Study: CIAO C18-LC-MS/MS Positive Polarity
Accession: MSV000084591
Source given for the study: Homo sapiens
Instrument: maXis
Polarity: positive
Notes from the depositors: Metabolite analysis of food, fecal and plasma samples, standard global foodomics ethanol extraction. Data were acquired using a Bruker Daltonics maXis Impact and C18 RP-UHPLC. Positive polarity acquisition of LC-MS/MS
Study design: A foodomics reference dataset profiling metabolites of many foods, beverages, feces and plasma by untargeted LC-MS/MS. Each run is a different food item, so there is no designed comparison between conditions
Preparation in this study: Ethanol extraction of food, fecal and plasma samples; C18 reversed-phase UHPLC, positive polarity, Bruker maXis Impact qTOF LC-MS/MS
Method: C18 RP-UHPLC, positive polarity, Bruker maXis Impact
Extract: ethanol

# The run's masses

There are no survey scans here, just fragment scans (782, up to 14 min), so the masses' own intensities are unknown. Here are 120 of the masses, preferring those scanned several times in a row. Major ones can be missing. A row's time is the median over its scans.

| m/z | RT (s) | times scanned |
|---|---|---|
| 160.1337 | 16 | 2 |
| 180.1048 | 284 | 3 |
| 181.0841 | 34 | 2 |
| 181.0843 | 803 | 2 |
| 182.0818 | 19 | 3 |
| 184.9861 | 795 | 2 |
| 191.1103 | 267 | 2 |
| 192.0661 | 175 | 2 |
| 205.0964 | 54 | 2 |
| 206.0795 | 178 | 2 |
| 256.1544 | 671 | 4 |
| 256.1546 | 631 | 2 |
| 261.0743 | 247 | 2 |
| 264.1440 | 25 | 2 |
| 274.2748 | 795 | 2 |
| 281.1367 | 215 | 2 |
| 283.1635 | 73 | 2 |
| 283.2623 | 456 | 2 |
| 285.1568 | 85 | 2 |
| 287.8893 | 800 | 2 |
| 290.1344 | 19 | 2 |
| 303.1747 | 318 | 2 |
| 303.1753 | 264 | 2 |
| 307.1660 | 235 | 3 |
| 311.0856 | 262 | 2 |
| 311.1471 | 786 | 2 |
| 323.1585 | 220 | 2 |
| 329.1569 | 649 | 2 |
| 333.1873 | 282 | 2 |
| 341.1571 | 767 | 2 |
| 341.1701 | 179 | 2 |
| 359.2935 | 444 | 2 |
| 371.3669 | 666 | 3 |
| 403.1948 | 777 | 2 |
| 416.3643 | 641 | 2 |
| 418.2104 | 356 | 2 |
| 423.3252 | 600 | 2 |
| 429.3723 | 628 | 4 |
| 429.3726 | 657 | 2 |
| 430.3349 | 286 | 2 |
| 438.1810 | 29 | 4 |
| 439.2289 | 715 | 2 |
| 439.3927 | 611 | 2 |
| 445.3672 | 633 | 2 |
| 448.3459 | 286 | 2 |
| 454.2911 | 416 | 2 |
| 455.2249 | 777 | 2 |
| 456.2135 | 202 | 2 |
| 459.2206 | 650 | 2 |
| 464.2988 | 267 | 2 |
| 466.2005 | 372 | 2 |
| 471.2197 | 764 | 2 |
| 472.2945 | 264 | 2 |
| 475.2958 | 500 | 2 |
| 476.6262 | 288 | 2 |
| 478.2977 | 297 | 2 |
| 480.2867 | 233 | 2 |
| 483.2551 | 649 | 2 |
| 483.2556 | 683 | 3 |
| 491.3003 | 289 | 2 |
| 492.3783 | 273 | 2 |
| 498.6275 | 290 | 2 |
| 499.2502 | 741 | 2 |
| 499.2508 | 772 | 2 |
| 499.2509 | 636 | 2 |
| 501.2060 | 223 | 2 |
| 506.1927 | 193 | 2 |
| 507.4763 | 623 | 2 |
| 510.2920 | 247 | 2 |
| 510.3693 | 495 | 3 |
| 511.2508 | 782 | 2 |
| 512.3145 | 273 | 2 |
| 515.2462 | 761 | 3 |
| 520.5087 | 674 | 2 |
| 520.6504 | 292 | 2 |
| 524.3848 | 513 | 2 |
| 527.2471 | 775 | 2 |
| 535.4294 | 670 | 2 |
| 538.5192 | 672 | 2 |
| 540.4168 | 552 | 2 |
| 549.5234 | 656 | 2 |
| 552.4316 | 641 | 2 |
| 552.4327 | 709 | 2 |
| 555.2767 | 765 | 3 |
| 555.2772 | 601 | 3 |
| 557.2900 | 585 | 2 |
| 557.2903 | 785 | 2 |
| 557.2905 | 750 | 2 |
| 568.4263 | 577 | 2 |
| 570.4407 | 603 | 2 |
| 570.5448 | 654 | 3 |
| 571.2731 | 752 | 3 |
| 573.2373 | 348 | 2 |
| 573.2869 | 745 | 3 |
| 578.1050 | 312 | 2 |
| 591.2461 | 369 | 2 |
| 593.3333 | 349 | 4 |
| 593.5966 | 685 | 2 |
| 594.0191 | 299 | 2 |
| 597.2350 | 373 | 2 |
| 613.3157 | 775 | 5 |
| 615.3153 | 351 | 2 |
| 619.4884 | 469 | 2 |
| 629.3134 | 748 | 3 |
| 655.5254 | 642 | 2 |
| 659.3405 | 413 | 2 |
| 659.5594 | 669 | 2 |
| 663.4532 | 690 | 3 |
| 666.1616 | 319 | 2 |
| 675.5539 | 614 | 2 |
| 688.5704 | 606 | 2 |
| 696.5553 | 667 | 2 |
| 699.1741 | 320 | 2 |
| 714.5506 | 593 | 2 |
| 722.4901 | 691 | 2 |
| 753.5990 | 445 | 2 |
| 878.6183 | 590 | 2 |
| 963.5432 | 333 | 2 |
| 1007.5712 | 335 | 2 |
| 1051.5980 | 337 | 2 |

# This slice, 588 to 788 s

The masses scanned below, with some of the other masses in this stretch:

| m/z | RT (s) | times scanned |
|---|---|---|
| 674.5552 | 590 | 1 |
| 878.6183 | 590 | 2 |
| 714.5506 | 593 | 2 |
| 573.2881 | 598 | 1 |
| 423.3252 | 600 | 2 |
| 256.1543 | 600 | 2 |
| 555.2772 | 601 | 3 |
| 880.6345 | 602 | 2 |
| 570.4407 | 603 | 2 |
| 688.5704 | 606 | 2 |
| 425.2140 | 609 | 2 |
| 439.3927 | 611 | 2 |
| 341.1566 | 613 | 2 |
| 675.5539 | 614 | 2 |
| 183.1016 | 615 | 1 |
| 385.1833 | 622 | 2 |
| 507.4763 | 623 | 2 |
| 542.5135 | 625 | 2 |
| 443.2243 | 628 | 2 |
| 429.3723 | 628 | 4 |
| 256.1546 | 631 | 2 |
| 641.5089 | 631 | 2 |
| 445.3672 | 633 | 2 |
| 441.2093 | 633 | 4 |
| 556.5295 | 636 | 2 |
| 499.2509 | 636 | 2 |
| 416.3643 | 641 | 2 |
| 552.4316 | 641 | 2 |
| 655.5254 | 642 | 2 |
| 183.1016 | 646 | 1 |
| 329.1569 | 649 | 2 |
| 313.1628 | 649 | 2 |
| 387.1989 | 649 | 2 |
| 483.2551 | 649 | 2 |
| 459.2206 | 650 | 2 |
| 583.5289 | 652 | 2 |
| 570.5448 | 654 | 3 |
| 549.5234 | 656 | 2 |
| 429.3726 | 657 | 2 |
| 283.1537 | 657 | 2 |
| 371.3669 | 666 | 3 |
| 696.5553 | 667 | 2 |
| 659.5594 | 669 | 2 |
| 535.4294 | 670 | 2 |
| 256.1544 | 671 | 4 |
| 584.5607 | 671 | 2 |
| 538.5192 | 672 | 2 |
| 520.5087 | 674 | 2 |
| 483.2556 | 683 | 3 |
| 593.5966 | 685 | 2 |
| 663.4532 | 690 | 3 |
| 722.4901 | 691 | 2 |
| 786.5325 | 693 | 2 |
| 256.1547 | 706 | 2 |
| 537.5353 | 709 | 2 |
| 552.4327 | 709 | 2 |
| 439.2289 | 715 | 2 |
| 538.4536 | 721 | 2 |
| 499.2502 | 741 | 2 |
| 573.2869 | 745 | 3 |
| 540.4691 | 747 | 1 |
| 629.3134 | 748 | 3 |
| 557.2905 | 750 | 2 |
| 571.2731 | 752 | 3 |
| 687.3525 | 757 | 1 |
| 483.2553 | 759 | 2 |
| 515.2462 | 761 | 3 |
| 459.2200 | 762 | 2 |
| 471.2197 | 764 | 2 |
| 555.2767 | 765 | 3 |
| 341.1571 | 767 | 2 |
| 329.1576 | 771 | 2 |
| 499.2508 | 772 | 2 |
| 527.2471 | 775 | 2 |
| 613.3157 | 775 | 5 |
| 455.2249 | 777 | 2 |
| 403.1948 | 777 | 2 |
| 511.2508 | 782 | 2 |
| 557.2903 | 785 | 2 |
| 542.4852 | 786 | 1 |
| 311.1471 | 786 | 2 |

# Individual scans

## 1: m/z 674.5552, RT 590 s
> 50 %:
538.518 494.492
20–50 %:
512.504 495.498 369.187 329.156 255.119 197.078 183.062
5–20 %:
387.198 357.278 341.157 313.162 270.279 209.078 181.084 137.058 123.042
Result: C38H76NO8+; most likely C38H75NO8 as [M+H]+. No structure assigned. Estimated probability 0.98. Likely class: Sphingolipids.
Annotated peaks: 270.279 C17H36NO+; 357.278 C24H37O2+; 494.492 C32H64NO2+; 512.504 C32H66NO3+; 538.518 C34H68NO3+

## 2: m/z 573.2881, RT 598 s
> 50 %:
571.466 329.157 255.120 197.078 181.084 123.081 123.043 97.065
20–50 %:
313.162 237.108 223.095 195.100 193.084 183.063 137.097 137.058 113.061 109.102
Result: Tentative formulas, best first: C26H46NaO12+ 0.10. Fragments with one fitting formula: 109.102 C8H13+.

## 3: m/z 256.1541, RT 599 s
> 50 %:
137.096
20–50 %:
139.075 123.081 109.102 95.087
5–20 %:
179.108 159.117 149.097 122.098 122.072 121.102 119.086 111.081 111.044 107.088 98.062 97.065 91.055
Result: The ion is C13H22NO4+. Estimated probability 0.97.
Annotated peaks: 91.055 C7H7+; 95.087 C7H11+; 97.065 C6H9O+; 109.102 C8H13+; 111.044 C6H7O2+; 111.081 C7H11O+; 119.086 C9H11+; 121.102 C9H13+; 122.098 C8H12N+; 137.096 C9H13O+; 139.075 C8H11O2+; 149.097 C10H13O+; 159.117 C12H15+; 179.108 C11H15O2+

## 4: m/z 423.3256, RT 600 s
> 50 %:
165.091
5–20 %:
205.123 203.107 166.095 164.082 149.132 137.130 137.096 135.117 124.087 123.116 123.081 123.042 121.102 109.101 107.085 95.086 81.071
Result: Best ion formula, uncertain: C29H43O2+. This scan alone may not settle the call. Estimated probability 0.80.
Chance of each structure: Vatiquinone, CC(C)=CCCC(C)=CCCC(C)=CCCC(C)(O)CCC1=C(C)C(=O)C(C)=C(C)C1=O as [M+H-H2O]+ 18%; CC(C)=CCCC(C)=CC=CC(C)=CCCC1(C)CCc2c(C)c(O)c(C)c(C)c2O1 as [M+H]+ 7%; not listed 75%
Annotated peaks: 81.071 C6H9+; 95.086 C7H11+; 107.085 C8H11+; 109.101 C8H13+; 121.102 C9H13+; 123.116 C9H15+; 135.117 C10H15+; 137.096 C9H13O+; 149.132 C11H17+; 165.091 C10H13O2+; 203.107 C13H15O2+; 205.123 C13H17O2+

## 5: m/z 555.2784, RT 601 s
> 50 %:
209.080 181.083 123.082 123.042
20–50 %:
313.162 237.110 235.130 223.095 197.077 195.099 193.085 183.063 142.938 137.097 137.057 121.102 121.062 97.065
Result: Fragments with one fitting formula: 121.102 C9H13+.

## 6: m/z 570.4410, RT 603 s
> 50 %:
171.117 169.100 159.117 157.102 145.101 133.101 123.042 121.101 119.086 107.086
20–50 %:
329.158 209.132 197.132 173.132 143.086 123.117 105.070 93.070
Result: Fragments with one fitting formula: 159.117 C12H15+, 143.086 C11H11+, 121.101 C9H13+, 107.086 C8H11+, 93.070 C7H9+.

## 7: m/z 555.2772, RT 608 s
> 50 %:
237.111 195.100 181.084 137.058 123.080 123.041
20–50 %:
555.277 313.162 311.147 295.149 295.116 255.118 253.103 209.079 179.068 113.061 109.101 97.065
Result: Tentative formulas, best first: C26H44NaO11+ 0.13.

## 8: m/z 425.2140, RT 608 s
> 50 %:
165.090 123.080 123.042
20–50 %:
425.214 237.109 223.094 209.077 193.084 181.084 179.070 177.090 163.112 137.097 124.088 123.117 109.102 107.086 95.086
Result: C20H34NaO8+; most likely C20H34O8 as [M+Na]+. No structure assigned. This scan alone may not settle the call. Estimated probability 0.85.
Annotated peaks: 95.086 C7H11+; 107.086 C8H11+; 109.102 C8H13+; 123.117 C9H15+; 137.097 C9H13O+; 163.112 C11H15O+; 181.084 C8H14NaO3+; 209.077 C9H14NaO4+; 223.094 C10H16NaO4+; 237.109 C11H18NaO4+; 425.214 C20H34NaO8+ (precursor)

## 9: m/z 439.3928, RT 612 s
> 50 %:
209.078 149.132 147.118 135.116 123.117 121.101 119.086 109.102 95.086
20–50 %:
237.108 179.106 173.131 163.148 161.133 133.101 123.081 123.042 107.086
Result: The ion is C31H51O+. This scan alone may not settle the call. Estimated probability 0.93.
Annotated peaks: 95.086 C7H11+; 107.086 C8H11+; 109.102 C8H13+; 119.086 C9H11+; 121.101 C9H13+; 123.117 C9H15+; 133.101 C10H13+; 135.116 C10H15+; 147.118 C11H15+; 149.132 C11H17+; 161.133 C12H17+; 163.148 C12H19+; 173.131 C13H17+

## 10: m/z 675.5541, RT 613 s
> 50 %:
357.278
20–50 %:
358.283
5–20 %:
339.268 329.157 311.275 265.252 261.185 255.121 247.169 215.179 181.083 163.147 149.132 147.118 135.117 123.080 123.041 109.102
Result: C42H75O6+; most likely C42H74O6 as [M+H]+. No structure assigned. Estimated probability 0.86. Likely class: Steroids and steroid derivatives.
Chance of each structure for C42H74O6 [M+H]+: CCCCCCC(O)CCCCCCCCCCC(=O)OC1CCC2(C)C(CCC3C2CC(O)C2(C)C(C(C)CCC(=O)O)CCC32)C1 (in silico) 8%; CCCCCCC(O)CCCCCCCCCCC(=O)OC1CCC2(C)C(C1)CC(O)C1C2CCC2(C)C(C(C)CCC(=O)O)CCC12 (in silico) 6%; not listed 86%
Annotated peaks: 109.102 C8H13+; 135.117 C10H15+; 147.118 C11H15+; 149.132 C11H17+; 163.147 C12H19+; 215.179 C16H23+; 247.169 C16H23O2+; 255.121 C13H19O5+; 261.185 C17H25O2+; 265.252 C18H33O+; 311.275 C23H35+; 339.268 C24H35O+; 357.278 C24H37O2+

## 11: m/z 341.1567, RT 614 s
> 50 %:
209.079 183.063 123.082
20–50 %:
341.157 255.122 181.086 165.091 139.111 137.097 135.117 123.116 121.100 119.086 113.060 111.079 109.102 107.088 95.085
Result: Best ion formula, uncertain: C15H26NaO7+. This scan alone may not settle the call. Estimated probability 0.68.
Annotated peaks: 95.085 C7H11+; 109.102 C8H13+; 113.060 C6H9O2+; 119.086 C9H11+; 135.117 C10H15+; 137.097 C9H13O+; 139.111 C9H15O+; 165.091 C10H13O2+; 181.086 C10H13O3+; 183.063 C7H12NaO4+; 209.079 C9H14NaO4+; 341.157 C15H26NaO7+ (precursor)

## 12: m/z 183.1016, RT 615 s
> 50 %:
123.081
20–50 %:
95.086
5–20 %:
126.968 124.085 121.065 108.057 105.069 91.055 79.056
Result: The ion is C10H15O3+. Estimated probability 0.99.
Annotated peaks: 79.056 C6H7+; 91.055 C7H7+; 95.086 C7H11+; 105.069 C8H9+; 121.065 C8H9O+

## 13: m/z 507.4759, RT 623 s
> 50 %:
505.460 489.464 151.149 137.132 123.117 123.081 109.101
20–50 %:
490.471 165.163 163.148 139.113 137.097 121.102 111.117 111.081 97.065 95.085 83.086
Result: Formula only (level 4): C33H62O3, [M+H]+.
Annotated peaks: 83.086 C6H11+; 95.085 C7H11+; 97.065 C6H9O+; 109.101 C8H13+; 111.081 C7H11O+; 111.117 C8H15+; 121.102 C9H13+; 123.117 C9H15+; 137.097 C9H13O+; 137.132 C10H17+; 139.113 C9H15O+; 151.149 C11H19+; 163.148 C12H19+; 165.163 C12H21+; 489.464 C33H61O2+

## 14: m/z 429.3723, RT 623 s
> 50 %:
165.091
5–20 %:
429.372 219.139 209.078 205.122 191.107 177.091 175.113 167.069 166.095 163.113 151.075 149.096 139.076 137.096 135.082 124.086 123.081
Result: Best ion formula, uncertain: C29H49O2+. Estimated probability 0.58.
Annotated peaks: 135.082 C9H11O+; 137.096 C9H13O+; 139.076 C8H11O2+; 149.096 C10H13O+; 151.075 C9H11O2+; 163.113 C11H15O+; 165.091 C10H13O2+; 175.113 C12H15O+; 177.091 C11H13O2+; 191.107 C12H15O2+; 205.122 C13H17O2+; 219.139 C14H19O2+; 429.372 C29H49O2+ (precursor)

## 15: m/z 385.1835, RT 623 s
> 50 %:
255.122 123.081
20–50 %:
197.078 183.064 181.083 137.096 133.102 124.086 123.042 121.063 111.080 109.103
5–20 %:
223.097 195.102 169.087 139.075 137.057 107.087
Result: Best ion formula, uncertain: C17H30NaO8+. This scan alone may not settle the call. Estimated probability 0.74.
Annotated peaks: 109.103 C8H13+; 111.080 C7H11O+; 133.102 C10H13+; 137.096 C9H13O+; 139.075 C8H11O2+; 169.087 C9H13O3+; 181.083 C8H14NaO3+; 195.102 C11H15O3+; 197.078 C8H14NaO4+

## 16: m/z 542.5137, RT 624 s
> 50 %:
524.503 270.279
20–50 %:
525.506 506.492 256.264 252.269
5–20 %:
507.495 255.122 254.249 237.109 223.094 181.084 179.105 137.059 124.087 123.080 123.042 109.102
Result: C33H68NO4+; most likely C33H67NO4 as [M+H]+. No structure assigned. Estimated probability 0.99. Likely class: Sphingolipids.
Annotated peaks: 109.102 C8H13+; 179.105 C11H15O2+; 252.269 C17H34N+; 254.249 C16H32NO+; 256.264 C16H34NO+; 270.279 C17H36NO+; 506.492 C33H64NO2+; 524.503 C33H66NO3+

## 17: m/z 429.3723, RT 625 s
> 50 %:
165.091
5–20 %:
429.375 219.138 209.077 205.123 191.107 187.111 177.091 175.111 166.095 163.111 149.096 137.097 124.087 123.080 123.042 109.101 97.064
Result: Best ion formula, uncertain: C29H49O2+. Estimated probability 0.58.
Annotated peaks: 97.064 C6H9O+; 109.101 C8H13+; 137.097 C9H13O+; 149.096 C10H13O+; 163.111 C11H15O+; 165.091 C10H13O2+; 175.111 C12H15O+; 177.091 C11H13O2+; 187.111 C13H15O+; 191.107 C12H15O2+; 205.123 C13H17O2+; 219.138 C14H19O2+; 429.375 C29H49O2+ (precursor)

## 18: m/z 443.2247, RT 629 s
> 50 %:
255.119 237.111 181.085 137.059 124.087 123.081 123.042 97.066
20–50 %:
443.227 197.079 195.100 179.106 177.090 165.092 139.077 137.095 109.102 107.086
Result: Best ion formula, uncertain: C20H36NaO9+. This scan alone may not settle the call. Estimated probability 0.72.
Annotated peaks: 97.066 C6H9O+; 107.086 C8H11+; 109.102 C8H13+; 139.077 C8H11O2+; 165.092 C10H13O2+; 255.119 C11H20NaO5+; 443.227 C20H36NaO9+ (precursor)

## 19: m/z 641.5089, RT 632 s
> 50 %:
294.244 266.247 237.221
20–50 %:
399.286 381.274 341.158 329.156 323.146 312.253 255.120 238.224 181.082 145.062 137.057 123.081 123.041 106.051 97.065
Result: C36H69N2O7+; most likely C36H68N2O7 as [M+H]+. No structure assigned. Estimated probability 0.98. Likely class: Carboxylic acids and derivatives.
Chance of each structure for C36H68N2O7 [M+H]+: NAGlySer 15:0/16:0, CCCCCCCCCCCCCCC(=O)OC(CCCCCCCC)CCCCCCC(=O)NCC(=O)NC(CO)C(=O)O 23%; CC(C)CCCCCCCCCCCC(=O)OC(CCCCCCCCCCC(C)C)CC(=O)NCC(=O)NC(CO)C(=O)O 18%; Topostin D (D640), CCCCCCCCCCCCCC(CC(=O)NCC(=O)NC(CO)C(=O)O)OC(=O)CCCCCCCCCCCC(C)C 11%; not listed 48%
Annotated peaks: 97.065 C6H9O+; 106.051 C3H8NO3+; 145.062 C5H9N2O3+; 181.082 C5H13N2O5+; 237.221 C16H29O+; 266.247 C17H32NO+; 294.244 C18H32NO2+; 312.253 C18H34NO3+; 341.158 C17H25O7+; 381.274 C21H37N2O4+; 399.286 C21H39N2O5+

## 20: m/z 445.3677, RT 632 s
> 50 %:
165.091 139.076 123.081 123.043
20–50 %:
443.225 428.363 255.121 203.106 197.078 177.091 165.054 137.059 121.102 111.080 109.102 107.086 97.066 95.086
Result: Best ion formula, uncertain: C29H49O3+. This scan alone may not settle the call. Estimated probability 0.80.
Annotated peaks: 95.086 C7H11+; 97.066 C6H9O+; 107.086 C8H11+; 109.102 C8H13+; 111.080 C7H11O+; 121.102 C9H13+; 139.076 C8H11O2+; 165.054 C9H9O3+; 165.091 C10H13O2+; 177.091 C11H13O2+; 203.106 C13H15O2+

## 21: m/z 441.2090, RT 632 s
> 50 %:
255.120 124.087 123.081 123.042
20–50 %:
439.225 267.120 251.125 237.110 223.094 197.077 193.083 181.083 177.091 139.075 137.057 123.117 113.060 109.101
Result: Fragments with one fitting formula: 123.117 C9H15+.

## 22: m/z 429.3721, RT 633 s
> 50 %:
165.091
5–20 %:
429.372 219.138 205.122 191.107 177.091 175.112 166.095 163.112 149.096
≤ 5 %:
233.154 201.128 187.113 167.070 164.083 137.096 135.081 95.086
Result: The ion is C29H49O2+. Estimated probability 0.99. Likely class: Prenol lipids.
Chance of each structure: Cc1c(C)c2c(c(C)c1O)C=CC(C)(CCCC(C)CCCC(C)CCCC(C)C)O2 as [M+H]+ 12%; Tocopherylquinone, CC1=C(C)C(=O)C(CCC(C)(O)CCCC(C)CCCC(C)CCCC(C)C)=C(C)C1=O as [M+H-H2O]+ 9%; Cc1c(C)c2c(c(C)c1O)CCC(C)(CCCC(C)CCCC(C)CCCC(C)(C)O)O2 as [M+H-H2O]+ 4%; 13-hydroxy-alpha-tocopherol, Cc1c(C)c2c(c(C)c1O)CCC(C)(CCCC(C)CCCC(C)CCCC(C)CO)O2 as [M+H-H2O]+ 3%; not listed 72%
Annotated peaks: 135.081 C9H11O+; 137.096 C9H13O+; 149.096 C10H13O+; 163.112 C11H15O+; 165.091 C10H13O2+; 175.112 C12H15O+; 177.091 C11H13O2+; 191.107 C12H15O2+; 205.122 C13H17O2+; 219.138 C14H19O2+; 233.154 C15H21O2+; 429.372 C29H49O2+ (precursor)

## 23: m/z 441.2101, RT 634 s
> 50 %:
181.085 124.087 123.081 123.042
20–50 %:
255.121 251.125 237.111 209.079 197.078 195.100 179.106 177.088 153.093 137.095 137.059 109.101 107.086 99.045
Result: C20H34NaO9+; most likely C20H34O9 as [M+Na]+. No structure assigned. This scan alone may not settle the call. Estimated probability 0.72.
Annotated peaks: 99.045 C5H7O2+; 107.086 C8H11+; 109.101 C8H13+; 153.093 C9H13O2+; 177.088 C9H14NaO2+; 179.106 C11H15O2+; 197.078 C8H14NaO4+; 251.125 C12H20NaO4+

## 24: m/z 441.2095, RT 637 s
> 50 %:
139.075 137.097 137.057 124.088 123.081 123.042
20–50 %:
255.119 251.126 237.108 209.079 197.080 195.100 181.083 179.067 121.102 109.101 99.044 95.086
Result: C20H34NaO9+; most likely C20H34O9 as [M+Na]+. No structure assigned. This scan alone may not settle the call. Estimated probability 0.76.
Annotated peaks: 95.086 C7H11+; 99.044 C5H7O2+; 109.101 C8H13+; 121.102 C9H13+; 137.097 C9H13O+; 139.075 C8H11O2+; 179.067 C8H12NaO3+; 181.083 C8H14NaO3+; 237.108 C11H18NaO4+; 255.119 C11H20NaO5+

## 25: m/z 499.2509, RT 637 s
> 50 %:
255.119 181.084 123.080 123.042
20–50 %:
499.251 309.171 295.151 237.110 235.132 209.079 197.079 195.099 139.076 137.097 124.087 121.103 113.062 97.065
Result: Best ion formula, uncertain: C23H40NaO10+. Estimated probability 0.56.
Annotated peaks: 97.065 C6H9O+; 121.103 C9H13+; 137.097 C9H13O+; 139.076 C8H11O2+; 195.099 C9H16NaO3+; 309.171 C17H25O5+; 499.251 C23H40NaO10+ (precursor)

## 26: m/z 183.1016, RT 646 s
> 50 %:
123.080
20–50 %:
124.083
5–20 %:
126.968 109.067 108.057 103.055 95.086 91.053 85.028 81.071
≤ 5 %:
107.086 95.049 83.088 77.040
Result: The ion is C10H15O3+. Estimated probability 0.99.
Annotated peaks: 77.040 C6H5+; 81.071 C6H9+; 85.028 C4H5O2+; 91.053 C7H7+; 95.049 C6H7O+; 95.086 C7H11+; 103.055 C8H7+; 107.086 C8H11+

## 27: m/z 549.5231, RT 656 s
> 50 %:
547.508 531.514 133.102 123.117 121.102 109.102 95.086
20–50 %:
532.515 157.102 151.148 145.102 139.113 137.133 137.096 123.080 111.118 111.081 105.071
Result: Level 4: C36H69O3+.
Annotated peaks: 95.086 C7H11+; 105.071 C8H9+; 109.102 C8H13+; 111.081 C7H11O+; 111.118 C8H15+; 121.102 C9H13+; 123.117 C9H15+; 133.102 C10H13+; 137.096 C9H13O+; 137.133 C10H17+; 139.113 C9H15O+; 145.102 C11H13+; 151.148 C11H19+; 157.102 C12H13+; 531.514 C36H67O2+

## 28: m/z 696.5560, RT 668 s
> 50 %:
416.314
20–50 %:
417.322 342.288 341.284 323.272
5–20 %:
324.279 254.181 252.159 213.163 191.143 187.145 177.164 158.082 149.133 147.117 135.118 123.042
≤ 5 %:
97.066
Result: Likely CCCCCC=CCC=CCCCCCCCC(=O)OC1CCC2(C)C(CCC3C2CCC2(C)C(C(C)CCC(=O)NCC(=O)O)CCC32)C1 or a close isomer (C44H73NO5, [M+H]+). Estimated probability 0.71. Likely class: Steroids and steroid derivatives.
Annotated peaks: 97.066 C6H9O+; 135.118 C10H15+; 147.117 C11H15+; 149.133 C11H17+; 158.082 C7H12NO3+; 177.164 C13H21+; 191.143 C13H19O+; 213.163 C16H21+; 252.159 C14H22NO3+; 323.272 C24H35+; 341.284 C24H37O+; 416.314 C26H42NO3+

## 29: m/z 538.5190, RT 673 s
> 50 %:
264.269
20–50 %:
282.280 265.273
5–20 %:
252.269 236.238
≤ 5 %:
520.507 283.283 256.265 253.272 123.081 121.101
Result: [M+H]+ of Cer 18:1;O2/16:0, C34H67NO3 (rule-based lipid annotation). Double-bond positions are not determined.
Annotated peaks: 236.238 C16H30N+; 252.269 C17H34N+; 264.269 C18H34N+; 282.280 C18H36NO+

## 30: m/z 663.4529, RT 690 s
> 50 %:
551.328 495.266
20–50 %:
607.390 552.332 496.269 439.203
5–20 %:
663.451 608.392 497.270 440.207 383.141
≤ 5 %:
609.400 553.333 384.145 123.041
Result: Tris(2,4-di-tert-butylphenyl)phosphate, C42H63O4P, [M+H]+, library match (level 2). SMILES CC(C)(C)c1cc(C(C)(C)C)ccc1OP(=O)(Oc1ccc(C(C)(C)C)cc1C(C)(C)C)Oc1ccc(C(C)(C)C)cc1C(C)(C)C Isomers are not excluded. Class: Organic acids and derivatives > Organic phosphoric acids and derivatives.
Annotated peaks: 383.141 C22H24O4P+; 439.203 C26H32O4P+; 495.266 C30H40O4P+; 551.328 C34H48O4P+; 607.390 C38H56O4P+; 609.400 C38H58O4P+; 663.451 C42H64O4P+ (precursor)

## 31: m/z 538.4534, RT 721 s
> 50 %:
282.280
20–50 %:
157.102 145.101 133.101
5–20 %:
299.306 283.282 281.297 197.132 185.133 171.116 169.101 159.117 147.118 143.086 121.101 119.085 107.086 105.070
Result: Fragments with one fitting formula: 159.117 C12H15+, 107.086 C8H11+, 105.070 C8H9+.

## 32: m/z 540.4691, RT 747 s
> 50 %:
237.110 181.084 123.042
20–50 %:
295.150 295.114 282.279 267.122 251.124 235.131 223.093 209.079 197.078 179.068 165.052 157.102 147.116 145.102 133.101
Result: Fragments with one fitting formula: 133.101 C10H13+.

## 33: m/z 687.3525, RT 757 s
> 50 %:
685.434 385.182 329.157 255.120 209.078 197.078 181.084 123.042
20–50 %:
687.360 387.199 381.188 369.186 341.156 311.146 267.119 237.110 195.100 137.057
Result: Tentative formulas, best first: C32H56NaO14+ 0.10.

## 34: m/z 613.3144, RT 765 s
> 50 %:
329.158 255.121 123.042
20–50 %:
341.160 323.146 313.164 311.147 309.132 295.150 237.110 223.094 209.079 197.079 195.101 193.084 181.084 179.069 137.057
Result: Tentative formulas, best first: C38H45O7+ 0.22.

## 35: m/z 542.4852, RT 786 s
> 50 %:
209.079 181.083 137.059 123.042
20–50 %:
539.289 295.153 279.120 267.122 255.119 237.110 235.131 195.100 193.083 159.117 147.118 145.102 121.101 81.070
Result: Fragments with one fitting formula: 159.117 C12H15+, 81.070 C6H9+.

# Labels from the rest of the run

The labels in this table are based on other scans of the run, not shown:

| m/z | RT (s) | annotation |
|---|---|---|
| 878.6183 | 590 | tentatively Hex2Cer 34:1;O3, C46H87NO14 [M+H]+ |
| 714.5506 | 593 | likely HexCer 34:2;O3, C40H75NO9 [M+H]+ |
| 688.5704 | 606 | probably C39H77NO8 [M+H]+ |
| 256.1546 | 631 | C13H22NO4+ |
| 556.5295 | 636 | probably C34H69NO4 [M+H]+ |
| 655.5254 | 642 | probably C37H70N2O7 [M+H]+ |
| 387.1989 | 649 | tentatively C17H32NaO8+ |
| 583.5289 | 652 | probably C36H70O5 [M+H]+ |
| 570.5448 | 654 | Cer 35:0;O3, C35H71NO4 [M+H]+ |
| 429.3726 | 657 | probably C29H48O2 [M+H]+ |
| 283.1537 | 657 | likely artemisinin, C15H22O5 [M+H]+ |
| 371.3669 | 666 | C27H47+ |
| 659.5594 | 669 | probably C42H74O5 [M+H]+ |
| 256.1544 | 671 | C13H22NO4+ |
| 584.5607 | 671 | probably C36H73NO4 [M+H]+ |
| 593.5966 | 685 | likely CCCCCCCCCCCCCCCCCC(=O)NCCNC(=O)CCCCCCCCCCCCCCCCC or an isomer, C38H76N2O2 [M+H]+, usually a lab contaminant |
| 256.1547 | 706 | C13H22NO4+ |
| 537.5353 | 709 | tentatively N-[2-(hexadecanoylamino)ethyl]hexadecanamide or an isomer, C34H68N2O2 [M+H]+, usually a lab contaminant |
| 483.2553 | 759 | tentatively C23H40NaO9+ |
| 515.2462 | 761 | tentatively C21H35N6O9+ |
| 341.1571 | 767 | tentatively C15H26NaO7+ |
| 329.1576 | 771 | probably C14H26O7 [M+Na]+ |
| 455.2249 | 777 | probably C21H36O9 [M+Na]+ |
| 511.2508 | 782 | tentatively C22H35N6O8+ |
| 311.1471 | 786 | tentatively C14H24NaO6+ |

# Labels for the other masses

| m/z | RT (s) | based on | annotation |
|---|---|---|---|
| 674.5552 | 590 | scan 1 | probably C38H75NO8 [M+H]+ |
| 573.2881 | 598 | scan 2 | unlabelled |
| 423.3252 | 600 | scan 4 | tentatively C29H43O2+ |
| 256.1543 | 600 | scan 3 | C13H22NO4+ |
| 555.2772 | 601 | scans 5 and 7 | unlabelled |
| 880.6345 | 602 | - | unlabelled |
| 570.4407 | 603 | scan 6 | unlabelled |
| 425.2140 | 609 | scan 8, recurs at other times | probably C20H34O8 [M+Na]+ (perhaps background, or a peak's tail) |
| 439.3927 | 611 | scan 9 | probably C31H51O+ |
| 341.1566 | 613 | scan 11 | tentatively C15H26NaO7+ |
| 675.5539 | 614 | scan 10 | probably C42H74O6 [M+H]+ |
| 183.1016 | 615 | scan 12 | C10H15O3+ |
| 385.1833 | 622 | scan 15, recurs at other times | tentatively C17H30NaO8+ (perhaps background, or a peak's tail) |
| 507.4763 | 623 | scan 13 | probably C33H62O3 [M+H]+ |
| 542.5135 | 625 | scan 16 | probably C33H67NO4 [M+H]+ |
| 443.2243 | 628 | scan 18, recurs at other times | tentatively C20H36NaO9+ (perhaps background, or a peak's tail) |
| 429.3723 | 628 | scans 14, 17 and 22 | tentatively C29H49O2+ |
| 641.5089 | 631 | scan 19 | probably C36H68N2O7 [M+H]+ |
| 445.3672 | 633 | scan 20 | tentatively C29H49O3+ |
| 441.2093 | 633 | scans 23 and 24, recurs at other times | probably C20H34O9 [M+Na]+ (perhaps background, or a peak's tail) |
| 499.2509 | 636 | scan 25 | tentatively C23H40NaO10+ |
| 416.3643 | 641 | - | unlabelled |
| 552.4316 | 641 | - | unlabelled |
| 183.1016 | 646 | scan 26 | C10H15O3+ |
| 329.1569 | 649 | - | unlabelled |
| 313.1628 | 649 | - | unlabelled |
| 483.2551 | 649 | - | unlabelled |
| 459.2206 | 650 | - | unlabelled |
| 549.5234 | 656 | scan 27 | C36H69O3+ |
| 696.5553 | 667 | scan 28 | likely CCCCCC=CCC=CCCCCCCCC(=O)OC1CCC2(C)C(CCC3C2CCC2(C)C(C(C)CCC(=O)NCC(=O)O)CCC32)C1 or an isomer, C44H73NO5 [M+H]+ |
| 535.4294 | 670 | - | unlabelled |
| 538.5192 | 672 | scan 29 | Cer 18:1;O2/16:0, C34H67NO3 [M+H]+ |
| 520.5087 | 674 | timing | probably [M+H-H2O]+ of the molecule that gives 538.5192 (Cer 18:1;O2/16:0) |
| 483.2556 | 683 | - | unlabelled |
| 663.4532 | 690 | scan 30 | putatively Tris(2,4-di-tert-butylphenyl)phosphate, C42H63O4P [M+H]+, usually a lab contaminant |
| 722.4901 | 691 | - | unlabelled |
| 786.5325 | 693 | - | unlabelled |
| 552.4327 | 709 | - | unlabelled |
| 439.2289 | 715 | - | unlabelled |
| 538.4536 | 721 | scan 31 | unlabelled |
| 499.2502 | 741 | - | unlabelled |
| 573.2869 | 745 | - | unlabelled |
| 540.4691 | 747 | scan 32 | unlabelled |
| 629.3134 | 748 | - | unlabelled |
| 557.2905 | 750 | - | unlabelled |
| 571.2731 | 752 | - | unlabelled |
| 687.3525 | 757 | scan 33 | unlabelled |
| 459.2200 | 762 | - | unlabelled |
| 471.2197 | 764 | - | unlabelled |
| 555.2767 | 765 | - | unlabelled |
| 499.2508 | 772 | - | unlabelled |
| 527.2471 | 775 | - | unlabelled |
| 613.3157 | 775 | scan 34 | unlabelled |
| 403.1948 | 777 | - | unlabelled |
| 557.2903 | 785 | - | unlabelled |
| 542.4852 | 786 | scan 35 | unlabelled |

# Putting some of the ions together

- At 672 s, 2 masses probably come from one molecule, Cer 18:1;O2/16:0 (C34H67NO3): 538.5192 [M+H]+ and 520.5087 [M+H-H2O]+.